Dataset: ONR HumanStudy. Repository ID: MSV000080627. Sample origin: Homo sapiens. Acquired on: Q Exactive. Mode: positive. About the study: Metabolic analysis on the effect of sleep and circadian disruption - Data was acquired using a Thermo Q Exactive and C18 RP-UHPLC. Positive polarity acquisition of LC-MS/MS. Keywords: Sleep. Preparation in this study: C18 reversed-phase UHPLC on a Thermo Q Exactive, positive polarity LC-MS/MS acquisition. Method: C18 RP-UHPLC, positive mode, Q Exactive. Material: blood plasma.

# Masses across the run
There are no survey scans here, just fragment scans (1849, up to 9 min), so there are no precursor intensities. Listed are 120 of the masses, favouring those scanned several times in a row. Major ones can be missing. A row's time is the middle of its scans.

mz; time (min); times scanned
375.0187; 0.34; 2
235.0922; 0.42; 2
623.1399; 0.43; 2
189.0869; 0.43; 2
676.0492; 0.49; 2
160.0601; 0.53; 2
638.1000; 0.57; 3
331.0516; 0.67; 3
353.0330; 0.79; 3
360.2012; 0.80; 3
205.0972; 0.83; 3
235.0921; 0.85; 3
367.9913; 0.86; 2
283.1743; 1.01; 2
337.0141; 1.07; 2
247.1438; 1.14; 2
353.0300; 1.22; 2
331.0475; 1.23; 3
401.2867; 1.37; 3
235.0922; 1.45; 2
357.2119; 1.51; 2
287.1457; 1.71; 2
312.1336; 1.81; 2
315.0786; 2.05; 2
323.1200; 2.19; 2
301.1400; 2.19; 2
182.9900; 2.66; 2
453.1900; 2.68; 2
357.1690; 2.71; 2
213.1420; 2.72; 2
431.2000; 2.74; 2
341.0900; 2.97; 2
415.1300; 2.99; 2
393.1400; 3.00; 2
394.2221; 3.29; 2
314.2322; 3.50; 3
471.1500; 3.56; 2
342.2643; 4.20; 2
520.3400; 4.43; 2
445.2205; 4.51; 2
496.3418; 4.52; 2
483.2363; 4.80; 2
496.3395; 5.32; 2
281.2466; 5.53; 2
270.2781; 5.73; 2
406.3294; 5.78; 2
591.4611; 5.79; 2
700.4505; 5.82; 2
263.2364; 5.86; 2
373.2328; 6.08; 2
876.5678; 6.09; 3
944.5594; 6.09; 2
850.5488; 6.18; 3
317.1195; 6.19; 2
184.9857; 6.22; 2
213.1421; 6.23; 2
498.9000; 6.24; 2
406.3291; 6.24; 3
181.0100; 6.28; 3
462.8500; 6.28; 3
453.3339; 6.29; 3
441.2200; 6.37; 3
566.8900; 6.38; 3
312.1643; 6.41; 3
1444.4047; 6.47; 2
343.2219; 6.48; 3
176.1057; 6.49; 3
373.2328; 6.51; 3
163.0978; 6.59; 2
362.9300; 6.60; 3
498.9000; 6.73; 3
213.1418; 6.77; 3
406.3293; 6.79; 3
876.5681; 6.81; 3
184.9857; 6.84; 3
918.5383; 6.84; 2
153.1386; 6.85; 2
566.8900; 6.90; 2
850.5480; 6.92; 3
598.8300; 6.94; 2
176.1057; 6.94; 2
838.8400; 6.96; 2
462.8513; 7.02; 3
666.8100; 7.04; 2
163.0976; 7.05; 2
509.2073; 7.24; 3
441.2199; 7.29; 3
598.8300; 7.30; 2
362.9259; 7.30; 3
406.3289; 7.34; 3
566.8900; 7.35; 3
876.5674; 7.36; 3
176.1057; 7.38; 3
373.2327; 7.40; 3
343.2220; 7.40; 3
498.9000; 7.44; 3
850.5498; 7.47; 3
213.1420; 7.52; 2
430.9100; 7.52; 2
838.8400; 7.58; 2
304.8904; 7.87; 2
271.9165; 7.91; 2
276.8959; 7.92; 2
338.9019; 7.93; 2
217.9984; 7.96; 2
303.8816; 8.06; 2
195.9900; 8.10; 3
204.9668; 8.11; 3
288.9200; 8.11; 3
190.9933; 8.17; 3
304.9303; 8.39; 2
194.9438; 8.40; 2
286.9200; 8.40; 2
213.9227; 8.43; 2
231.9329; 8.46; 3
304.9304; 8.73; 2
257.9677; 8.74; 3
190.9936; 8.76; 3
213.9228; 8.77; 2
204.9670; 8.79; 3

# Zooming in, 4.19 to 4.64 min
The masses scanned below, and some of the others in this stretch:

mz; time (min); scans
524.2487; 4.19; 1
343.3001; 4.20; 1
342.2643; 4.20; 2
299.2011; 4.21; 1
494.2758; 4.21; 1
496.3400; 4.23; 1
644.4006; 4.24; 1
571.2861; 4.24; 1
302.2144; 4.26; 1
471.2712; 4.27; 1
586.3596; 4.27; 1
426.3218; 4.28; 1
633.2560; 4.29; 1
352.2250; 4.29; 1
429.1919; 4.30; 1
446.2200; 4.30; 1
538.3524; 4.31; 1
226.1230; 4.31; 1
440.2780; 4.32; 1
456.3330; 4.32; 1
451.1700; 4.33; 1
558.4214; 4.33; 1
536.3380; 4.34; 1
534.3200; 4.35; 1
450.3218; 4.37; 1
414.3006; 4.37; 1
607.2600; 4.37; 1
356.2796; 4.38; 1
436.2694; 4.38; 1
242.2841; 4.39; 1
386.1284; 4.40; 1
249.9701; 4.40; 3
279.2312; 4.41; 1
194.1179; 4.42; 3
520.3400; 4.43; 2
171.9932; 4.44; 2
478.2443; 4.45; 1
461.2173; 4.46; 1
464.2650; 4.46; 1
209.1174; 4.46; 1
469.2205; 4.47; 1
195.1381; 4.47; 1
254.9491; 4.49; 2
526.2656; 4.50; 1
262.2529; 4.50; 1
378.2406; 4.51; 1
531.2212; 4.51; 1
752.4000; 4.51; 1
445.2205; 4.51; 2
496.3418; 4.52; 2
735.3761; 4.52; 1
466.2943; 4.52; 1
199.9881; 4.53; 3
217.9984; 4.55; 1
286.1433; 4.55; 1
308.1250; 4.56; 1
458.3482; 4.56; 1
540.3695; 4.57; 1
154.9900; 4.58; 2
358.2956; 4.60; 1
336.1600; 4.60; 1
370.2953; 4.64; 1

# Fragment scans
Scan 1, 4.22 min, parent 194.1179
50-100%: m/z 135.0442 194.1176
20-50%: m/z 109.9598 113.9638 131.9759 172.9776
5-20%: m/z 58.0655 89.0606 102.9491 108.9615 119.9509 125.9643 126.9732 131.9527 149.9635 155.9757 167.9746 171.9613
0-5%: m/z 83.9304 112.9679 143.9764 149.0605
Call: Tentative composition C11H16NO2+.

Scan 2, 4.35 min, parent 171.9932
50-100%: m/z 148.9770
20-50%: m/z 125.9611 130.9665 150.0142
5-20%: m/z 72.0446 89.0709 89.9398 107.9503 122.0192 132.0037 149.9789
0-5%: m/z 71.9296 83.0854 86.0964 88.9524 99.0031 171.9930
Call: Likely inorganic or metal-containing ion. Estimated probability 0.80.

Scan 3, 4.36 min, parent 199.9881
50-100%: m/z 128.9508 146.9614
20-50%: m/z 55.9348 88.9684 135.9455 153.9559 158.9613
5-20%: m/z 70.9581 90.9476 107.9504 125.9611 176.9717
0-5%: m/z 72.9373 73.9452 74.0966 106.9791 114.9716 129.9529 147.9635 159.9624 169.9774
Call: Likely inorganic or metal-containing ion. Estimated probability 0.80.

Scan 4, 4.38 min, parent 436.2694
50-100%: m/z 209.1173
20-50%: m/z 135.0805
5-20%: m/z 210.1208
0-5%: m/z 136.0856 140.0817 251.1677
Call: [M+NH4]+ of C24H34O6, probably CC(C)OCC(O)COc1ccc(C(C)(C)c2ccc(OCC(O)CO)cc2)cc1. Estimated probability 0.77. Class: Benzene and substituted derivatives.
Annotated peaks:
  209.1173 C12H17O3+
  135.0805 C9H11O+
Structure candidates for C24H34O6 [M+NH4]+, most likely first:
  CC(C)OCC(O)COc1ccc(C(C)(C)c2ccc(OCC(O)CO)cc2)cc1 0.77
  not listed 0.23

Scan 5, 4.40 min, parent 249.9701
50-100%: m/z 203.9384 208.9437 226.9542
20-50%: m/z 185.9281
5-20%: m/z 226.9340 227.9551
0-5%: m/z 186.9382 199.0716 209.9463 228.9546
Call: Likely inorganic or metal-containing ion. Estimated probability 0.80.

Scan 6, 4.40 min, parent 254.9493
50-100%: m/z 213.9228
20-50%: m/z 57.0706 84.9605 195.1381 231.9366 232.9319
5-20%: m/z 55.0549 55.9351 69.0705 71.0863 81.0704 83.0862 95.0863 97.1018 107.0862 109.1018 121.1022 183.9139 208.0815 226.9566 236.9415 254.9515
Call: Likely inorganic or metal-containing ion. Estimated probability 0.80.

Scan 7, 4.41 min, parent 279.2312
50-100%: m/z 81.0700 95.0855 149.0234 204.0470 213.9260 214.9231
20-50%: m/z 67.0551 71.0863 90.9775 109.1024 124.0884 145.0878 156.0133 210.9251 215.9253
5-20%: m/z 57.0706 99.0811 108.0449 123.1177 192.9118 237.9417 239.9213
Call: Tentative composition C18H31O2+. Much of the strong signal is not assigned to this ion.

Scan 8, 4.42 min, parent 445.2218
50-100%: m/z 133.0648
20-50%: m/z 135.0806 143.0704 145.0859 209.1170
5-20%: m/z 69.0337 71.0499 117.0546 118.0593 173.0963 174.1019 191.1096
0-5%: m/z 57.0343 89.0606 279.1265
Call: Ion C25H33O7+, likely [M+H]+ of C25H32O7; structure open. Estimated probability 0.78. Class: Benzene and substituted derivatives.
Annotated peaks:
  209.1170 C12H17O3+
  173.0963 C12H13O+
  145.0859 C7H13O3+
  143.0704 C7H11O3+
  135.0806 C9H11O+
  133.0648 C9H9O+
  117.0546 C5H9O3+
  71.0499 C4H7O+
  69.0337 C4H5O+
  57.0343 C3H5O+
Structure candidates for C25H32O7 [M+H]+, most likely first:
  C=C(C)C(=O)OCC(O)COc1ccc(C(C)(C)c2ccc(OCC(O)CO)cc2)cc1 (in silico) 0.20
  not listed 0.80

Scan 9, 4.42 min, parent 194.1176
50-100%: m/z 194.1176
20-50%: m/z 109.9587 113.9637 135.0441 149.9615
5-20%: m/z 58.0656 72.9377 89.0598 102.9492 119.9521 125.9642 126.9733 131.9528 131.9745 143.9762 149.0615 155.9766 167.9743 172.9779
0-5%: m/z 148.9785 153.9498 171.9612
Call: Tentative composition C11H16NO2+.

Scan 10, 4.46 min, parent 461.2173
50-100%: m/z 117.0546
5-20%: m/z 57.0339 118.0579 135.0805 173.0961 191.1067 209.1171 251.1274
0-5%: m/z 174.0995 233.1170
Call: Tentatively CC(=O)OCC(O)COc1ccc(C(C)(C)c2ccc(OCC(O)COC(C)=O)cc2)cc1 or a related isomer (C25H32O8, [M+H]+). Estimated probability 0.52. Class: Benzene and substituted derivatives.
Annotated peaks:
  251.1274 C14H19O4+
  209.1171 C12H17O3+
  191.1067 C12H15O2+
  173.0961 C12H13O+
  135.0805 C9H11O+
  117.0546 C5H9O3+
  57.0339 C3H5O+
Structure candidates for C25H32O8 [M+H]+, most likely first:
  CC(=O)OCC(O)COc1ccc(C(C)(C)c2ccc(OCC(O)COC(C)=O)cc2)cc1 0.28
  CC(=O)OCC(O)COc1ccc(C(C)(C)c2ccc(OCC(CO)OC(C)=O)cc2)cc1 0.08
  not listed 0.64

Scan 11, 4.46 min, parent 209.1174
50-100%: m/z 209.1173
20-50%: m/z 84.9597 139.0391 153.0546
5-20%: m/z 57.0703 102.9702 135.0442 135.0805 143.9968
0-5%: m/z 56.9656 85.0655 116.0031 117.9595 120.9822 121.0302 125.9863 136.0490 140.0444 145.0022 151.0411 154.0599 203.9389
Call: Tentative composition C12H17O3+. May be an in-source fragment. Estimated probability 0.66.
Annotated peaks:
  209.1173 C12H17O3+ precursor
  153.0546 C8H9O3+ (C4H8 lost)
  139.0391 C7H7O3+ (C5H10 lost)
  135.0805 C9H11O+ (C3H6O2 lost)
  135.0442 C8H7O2+ (C4H10O lost)
  85.0655 C5H9O+ (C7H8O2 lost)
  57.0703 C4H9+ (C8H8O3 lost)

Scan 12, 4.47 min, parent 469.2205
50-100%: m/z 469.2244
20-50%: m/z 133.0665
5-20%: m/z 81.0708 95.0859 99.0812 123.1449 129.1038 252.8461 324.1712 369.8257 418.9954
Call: Low-mass fragments fit 99.0812 C6H11O+, 95.0859 C7H11+, 81.0708 C6H9+. No confident formula. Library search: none.

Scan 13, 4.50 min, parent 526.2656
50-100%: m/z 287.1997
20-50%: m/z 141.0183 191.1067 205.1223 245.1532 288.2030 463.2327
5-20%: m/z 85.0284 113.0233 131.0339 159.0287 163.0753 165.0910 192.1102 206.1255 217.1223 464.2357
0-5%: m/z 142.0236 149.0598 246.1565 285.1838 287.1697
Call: Ion C26H40NO10+, likely [M+NH4]+ of C26H36O10; structure open. Estimated probability 0.88. Class: Prenol lipids.
Annotated peaks:
  463.2327 C25H35O8+ (CH5NO2 lost)
  287.1997 C19H27O2+
  245.1532 C16H21O2+
  217.1223 C14H17O2+
  205.1223 C13H17O2+
  191.1067 C12H15O2+
  165.0910 C10H13O2+
  163.0753 C10H11O2+
  159.0287 C6H7O5+
  149.0598 C9H9O2+
  141.0183 C6H5O4+
  131.0339 C5H7O4+
  113.0233 C5H5O3+
  85.0284 C4H5O2+

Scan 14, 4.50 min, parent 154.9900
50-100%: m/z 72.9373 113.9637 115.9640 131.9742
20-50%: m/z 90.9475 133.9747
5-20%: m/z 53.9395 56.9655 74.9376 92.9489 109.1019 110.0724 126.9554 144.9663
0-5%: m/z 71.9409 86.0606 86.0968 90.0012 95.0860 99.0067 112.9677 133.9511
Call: Likely inorganic or metal-containing ion. Estimated probability 0.80.

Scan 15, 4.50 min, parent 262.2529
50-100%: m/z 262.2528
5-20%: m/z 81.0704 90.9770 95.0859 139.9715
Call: Tentative composition C18H32N+.

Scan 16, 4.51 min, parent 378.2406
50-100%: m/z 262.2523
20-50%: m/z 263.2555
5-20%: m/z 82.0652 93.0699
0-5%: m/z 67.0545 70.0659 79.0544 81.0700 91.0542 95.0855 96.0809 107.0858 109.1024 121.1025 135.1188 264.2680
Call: The ion is C18H37NO5P+.

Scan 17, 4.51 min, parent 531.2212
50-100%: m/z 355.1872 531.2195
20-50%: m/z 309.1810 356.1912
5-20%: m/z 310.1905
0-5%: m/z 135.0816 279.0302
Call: Elutes with scan 13, and the two masses fit one molecule, C26H36O10, as [M+NH4]+ there and [M+Na]+ here. That would make the ion C26H36NaO10+.
Annotated peaks:
  531.2195 C26H36NaO10+ precursor
  355.1872 C20H28NaO4+ (C6H8O6 lost)
  309.1810 C19H26NaO2+

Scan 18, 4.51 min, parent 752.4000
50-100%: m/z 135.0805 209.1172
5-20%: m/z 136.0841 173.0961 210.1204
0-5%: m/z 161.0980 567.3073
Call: Ion C42H58NO11+, likely [M+NH4]+ of C42H54O11; structure open. Estimated probability 0.85. Class: Benzene and substituted derivatives.
Annotated peaks:
  209.1172 C12H17O3+
  173.0961 C12H13O+
  135.0805 C9H11O+
Structure candidates for C42H54O11 [M+NH4]+, most likely first:
  CC(C)(c1ccc(OCC(O)CO)cc1)c1ccc(OCC(O)COCC(O)COc2ccc(C(C)(C)c3ccc(OCC(O)CO)cc3)cc2)cc1 (in silico) 0.15
  CC(C)(c1ccc(OCC(O)CO)cc1)c1ccc(OCC(O)COC(CO)COc2ccc(C(C)(C)c3ccc(OCC(O)CO)cc3)cc2)cc1 0.07
  not listed 0.78

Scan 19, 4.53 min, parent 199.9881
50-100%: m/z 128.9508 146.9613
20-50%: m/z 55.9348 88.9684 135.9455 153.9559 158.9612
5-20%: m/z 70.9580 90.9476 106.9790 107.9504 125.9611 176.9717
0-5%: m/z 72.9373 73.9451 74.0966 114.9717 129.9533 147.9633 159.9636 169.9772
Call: Likely inorganic or metal-containing ion. Estimated probability 0.80.

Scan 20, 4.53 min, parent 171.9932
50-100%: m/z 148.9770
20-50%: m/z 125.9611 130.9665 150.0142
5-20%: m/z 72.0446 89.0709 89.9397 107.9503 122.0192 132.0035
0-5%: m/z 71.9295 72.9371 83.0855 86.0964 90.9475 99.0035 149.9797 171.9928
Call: Likely inorganic or metal-containing ion. Estimated probability 0.80.

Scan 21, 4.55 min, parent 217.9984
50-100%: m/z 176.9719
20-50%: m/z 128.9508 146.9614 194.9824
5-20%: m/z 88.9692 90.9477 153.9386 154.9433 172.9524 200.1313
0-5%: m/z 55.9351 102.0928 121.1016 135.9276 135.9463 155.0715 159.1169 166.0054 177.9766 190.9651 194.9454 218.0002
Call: Likely inorganic or metal-containing ion. Estimated probability 0.80.

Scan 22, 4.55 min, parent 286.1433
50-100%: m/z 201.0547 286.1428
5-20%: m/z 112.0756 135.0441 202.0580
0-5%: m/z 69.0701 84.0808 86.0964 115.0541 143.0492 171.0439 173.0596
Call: [M+H]+ of Piperine (C17H19NO3); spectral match. O=C(C=CC=Cc1ccc2c(c1)OCO2)N1CCCCC1. Compound class: Alkaloids and derivatives.
Annotated peaks:
  286.1428 C17H20NO3+ precursor
  201.0547 C12H9O3+ (*C(=O)C=CC=Cc1ccc2c(c1)OCO2)
  173.0596 C11H9O2+ (*C=CC=Cc1ccc2c(c1)OCO2)
  171.0439 C11H7O2+ (C6H13NO lost)
  143.0492 C10H7O+ (C7H13NO2 lost)
  135.0441 C8H7O2+ (C9H13NO lost)
  115.0541 C9H7+ (C8H13NO3 lost)
  112.0756 C6H10NO+ (*C(=O)N1CCCCC1)
  86.0964 C5H12N+ (*N1CCCCC1)
  84.0808 C5H10N+ tetrahydropyridinium (piperidine type)

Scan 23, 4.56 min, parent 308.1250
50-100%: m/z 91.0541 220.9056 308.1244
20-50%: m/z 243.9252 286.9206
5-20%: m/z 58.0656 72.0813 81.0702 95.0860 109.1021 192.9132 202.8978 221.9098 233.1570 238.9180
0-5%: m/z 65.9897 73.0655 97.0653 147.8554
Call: Appears at about the same time as scan 22, and the two masses fit one molecule, C17H19NO3, as [M+H]+ there and [M+Na]+ here. That would make the ion C17H19NNaO3+.

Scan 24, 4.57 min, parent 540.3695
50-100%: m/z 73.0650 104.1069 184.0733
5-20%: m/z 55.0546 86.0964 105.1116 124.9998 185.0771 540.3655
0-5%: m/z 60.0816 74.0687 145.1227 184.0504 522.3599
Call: Tentative composition C26H55NO8P+. This scan alone may not settle the call. Estimated probability 0.72.
Annotated peaks:
  540.3655 C26H55NO8P+ precursor
  184.0733 C5H15NO4P+
  145.1227 C8H17O2+
  124.9998 C2H6O4P+
  104.1069 C5H14NO+
  86.0964 C5H12N+
  73.0650 C4H9O+
  60.0816 C3H10N+
  55.0546 C4H7+

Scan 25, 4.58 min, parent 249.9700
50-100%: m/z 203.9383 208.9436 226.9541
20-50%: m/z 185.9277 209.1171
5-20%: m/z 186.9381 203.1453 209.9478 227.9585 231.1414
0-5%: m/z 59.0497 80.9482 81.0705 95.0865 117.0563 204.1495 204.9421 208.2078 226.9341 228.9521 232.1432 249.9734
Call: Likely inorganic or metal-containing ion. Estimated probability 0.80.

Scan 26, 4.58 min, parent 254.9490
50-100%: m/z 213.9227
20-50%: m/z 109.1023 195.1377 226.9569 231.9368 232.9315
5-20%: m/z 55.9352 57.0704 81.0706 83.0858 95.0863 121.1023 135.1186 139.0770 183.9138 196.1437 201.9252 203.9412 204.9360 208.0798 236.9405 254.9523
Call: Likely inorganic or metal-containing ion. Estimated probability 0.80.

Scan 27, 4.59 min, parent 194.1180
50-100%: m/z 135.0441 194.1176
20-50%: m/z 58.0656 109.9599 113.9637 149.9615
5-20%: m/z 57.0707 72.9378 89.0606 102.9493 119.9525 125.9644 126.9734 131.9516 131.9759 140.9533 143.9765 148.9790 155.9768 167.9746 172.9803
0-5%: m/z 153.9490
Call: The ion is C11H16NO2+. This scan alone may not settle the call.

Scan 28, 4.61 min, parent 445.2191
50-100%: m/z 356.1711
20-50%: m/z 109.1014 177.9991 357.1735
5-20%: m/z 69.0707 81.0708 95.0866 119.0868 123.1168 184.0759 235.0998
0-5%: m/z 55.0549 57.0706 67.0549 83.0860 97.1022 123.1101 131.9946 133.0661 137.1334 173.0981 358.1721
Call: Tentative composition C25H33O7+. This scan alone may not settle the call. Much of the strong signal is not assigned to this ion.

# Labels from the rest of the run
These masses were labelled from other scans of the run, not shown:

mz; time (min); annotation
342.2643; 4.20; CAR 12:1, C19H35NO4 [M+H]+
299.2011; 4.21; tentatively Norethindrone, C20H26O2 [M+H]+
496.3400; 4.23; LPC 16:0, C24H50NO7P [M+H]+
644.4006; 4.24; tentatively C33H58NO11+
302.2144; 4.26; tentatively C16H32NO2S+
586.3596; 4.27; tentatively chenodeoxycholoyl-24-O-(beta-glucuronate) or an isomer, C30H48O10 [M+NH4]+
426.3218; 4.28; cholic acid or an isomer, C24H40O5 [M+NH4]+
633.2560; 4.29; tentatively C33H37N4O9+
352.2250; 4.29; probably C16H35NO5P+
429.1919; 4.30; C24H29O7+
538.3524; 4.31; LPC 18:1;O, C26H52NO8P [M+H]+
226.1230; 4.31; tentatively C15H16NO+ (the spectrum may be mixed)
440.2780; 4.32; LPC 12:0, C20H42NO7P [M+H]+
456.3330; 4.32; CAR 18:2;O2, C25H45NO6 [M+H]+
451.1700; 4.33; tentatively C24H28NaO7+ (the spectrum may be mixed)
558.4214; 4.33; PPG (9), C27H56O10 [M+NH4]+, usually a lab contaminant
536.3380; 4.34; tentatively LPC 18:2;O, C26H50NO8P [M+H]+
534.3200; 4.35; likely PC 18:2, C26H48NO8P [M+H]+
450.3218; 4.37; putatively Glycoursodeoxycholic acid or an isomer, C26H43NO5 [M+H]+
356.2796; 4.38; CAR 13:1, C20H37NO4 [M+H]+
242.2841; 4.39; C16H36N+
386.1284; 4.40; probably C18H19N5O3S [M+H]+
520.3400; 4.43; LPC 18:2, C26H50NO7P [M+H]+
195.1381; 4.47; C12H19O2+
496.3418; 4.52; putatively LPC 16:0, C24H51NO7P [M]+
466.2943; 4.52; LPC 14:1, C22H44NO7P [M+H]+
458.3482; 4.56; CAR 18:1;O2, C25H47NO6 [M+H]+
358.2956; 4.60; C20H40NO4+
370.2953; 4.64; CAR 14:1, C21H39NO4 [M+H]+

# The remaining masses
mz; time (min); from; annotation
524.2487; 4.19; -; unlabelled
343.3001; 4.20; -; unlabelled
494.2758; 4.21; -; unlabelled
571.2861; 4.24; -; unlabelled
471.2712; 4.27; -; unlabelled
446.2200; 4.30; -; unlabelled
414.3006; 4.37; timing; probably [M+H-2H2O]+ of the molecule that gives 450.3218 (putatively Glycoursodeoxycholic acid or an isomer)
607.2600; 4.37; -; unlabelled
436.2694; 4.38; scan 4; likely CC(C)OCC(O)COc1ccc(C(C)(C)c2ccc(OCC(O)CO)cc2)cc1, C24H34O6 [M+NH4]+, usually a lab contaminant
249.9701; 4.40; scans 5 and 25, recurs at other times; probably an inorganic or metal-containing ion (perhaps background, or a peak's tail)
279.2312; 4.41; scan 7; tentatively C18H31O2+ (the spectrum may be mixed)
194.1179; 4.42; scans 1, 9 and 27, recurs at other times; tentatively C11H16NO2+ (perhaps background, or a peak's tail)
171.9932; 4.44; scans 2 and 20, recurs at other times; probably an inorganic or metal-containing ion (perhaps background, or a peak's tail)
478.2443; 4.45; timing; probably [M+NH4]+ of the molecule that gives 461.2173 (C25H32O8), usually a lab contaminant
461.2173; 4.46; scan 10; tentatively CC(=O)OCC(O)COc1ccc(C(C)(C)c2ccc(OCC(O)COC(C)=O)cc2)cc1 or an isomer, C25H32O8 [M+H]+, usually a lab contaminant
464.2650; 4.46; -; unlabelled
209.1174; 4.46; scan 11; tentatively C12H17O3+
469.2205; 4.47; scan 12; unlabelled
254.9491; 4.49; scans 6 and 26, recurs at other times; probably an inorganic or metal-containing ion (perhaps background, or a peak's tail)
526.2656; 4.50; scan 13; probably C26H36O10 [M+NH4]+
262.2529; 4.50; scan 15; tentatively C18H32N+
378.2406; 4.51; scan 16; probably C18H37NO5P+
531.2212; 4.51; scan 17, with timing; probably [M+Na]+ of the molecule that gives 526.2656 (C26H36O10)
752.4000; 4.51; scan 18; probably C42H54O11 [M+NH4]+
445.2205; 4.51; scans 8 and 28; probably C25H32O7 [M+H]+
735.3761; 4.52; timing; probably [M+H]+ of the molecule that gives 752.4000 (C42H54O11)
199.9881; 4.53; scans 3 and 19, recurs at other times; probably an inorganic or metal-containing ion (perhaps background, or a peak's tail)
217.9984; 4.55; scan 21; probably an inorganic or metal-containing ion
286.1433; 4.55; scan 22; putatively Piperine, C17H19NO3 [M+H]+
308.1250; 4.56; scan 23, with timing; probably [M+Na]+ of the molecule that gives 286.1433 (putatively Piperine)
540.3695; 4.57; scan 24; tentatively C26H55NO8P+
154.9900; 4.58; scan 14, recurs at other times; probably an inorganic or metal-containing ion (perhaps background, or a peak's tail)
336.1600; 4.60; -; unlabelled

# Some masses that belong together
- At 4.37 min, 2 masses probably come from one molecule, putatively Glycoursodeoxycholic acid or an isomer (C26H43NO5): 450.3218 [M+H]+ and 414.3006 [M+H-2H2O]+.
- At 4.46 min, 2 masses probably come from one molecule, tentatively CC(=O)OCC(O)COc1ccc(C(C)(C)c2ccc(OCC(O)COC(C)=O)cc2)cc1 or an isomer (C25H32O8), usually a lab contaminant: 461.2173 [M+H]+ and 478.2443 [M+NH4]+.
- At 4.50 min, 2 masses probably come from one molecule, C26H36O10: 526.2656 [M+NH4]+ and 531.2212 [M+Na]+.
- At 4.51 min, 2 masses probably come from one molecule, C42H54O11: 752.4000 [M+NH4]+ and 735.3761 [M+H]+.
- At 4.55 min, 2 masses probably come from one molecule, putatively Piperine (C17H19NO3): 286.1433 [M+H]+ and 308.1250 [M+Na]+.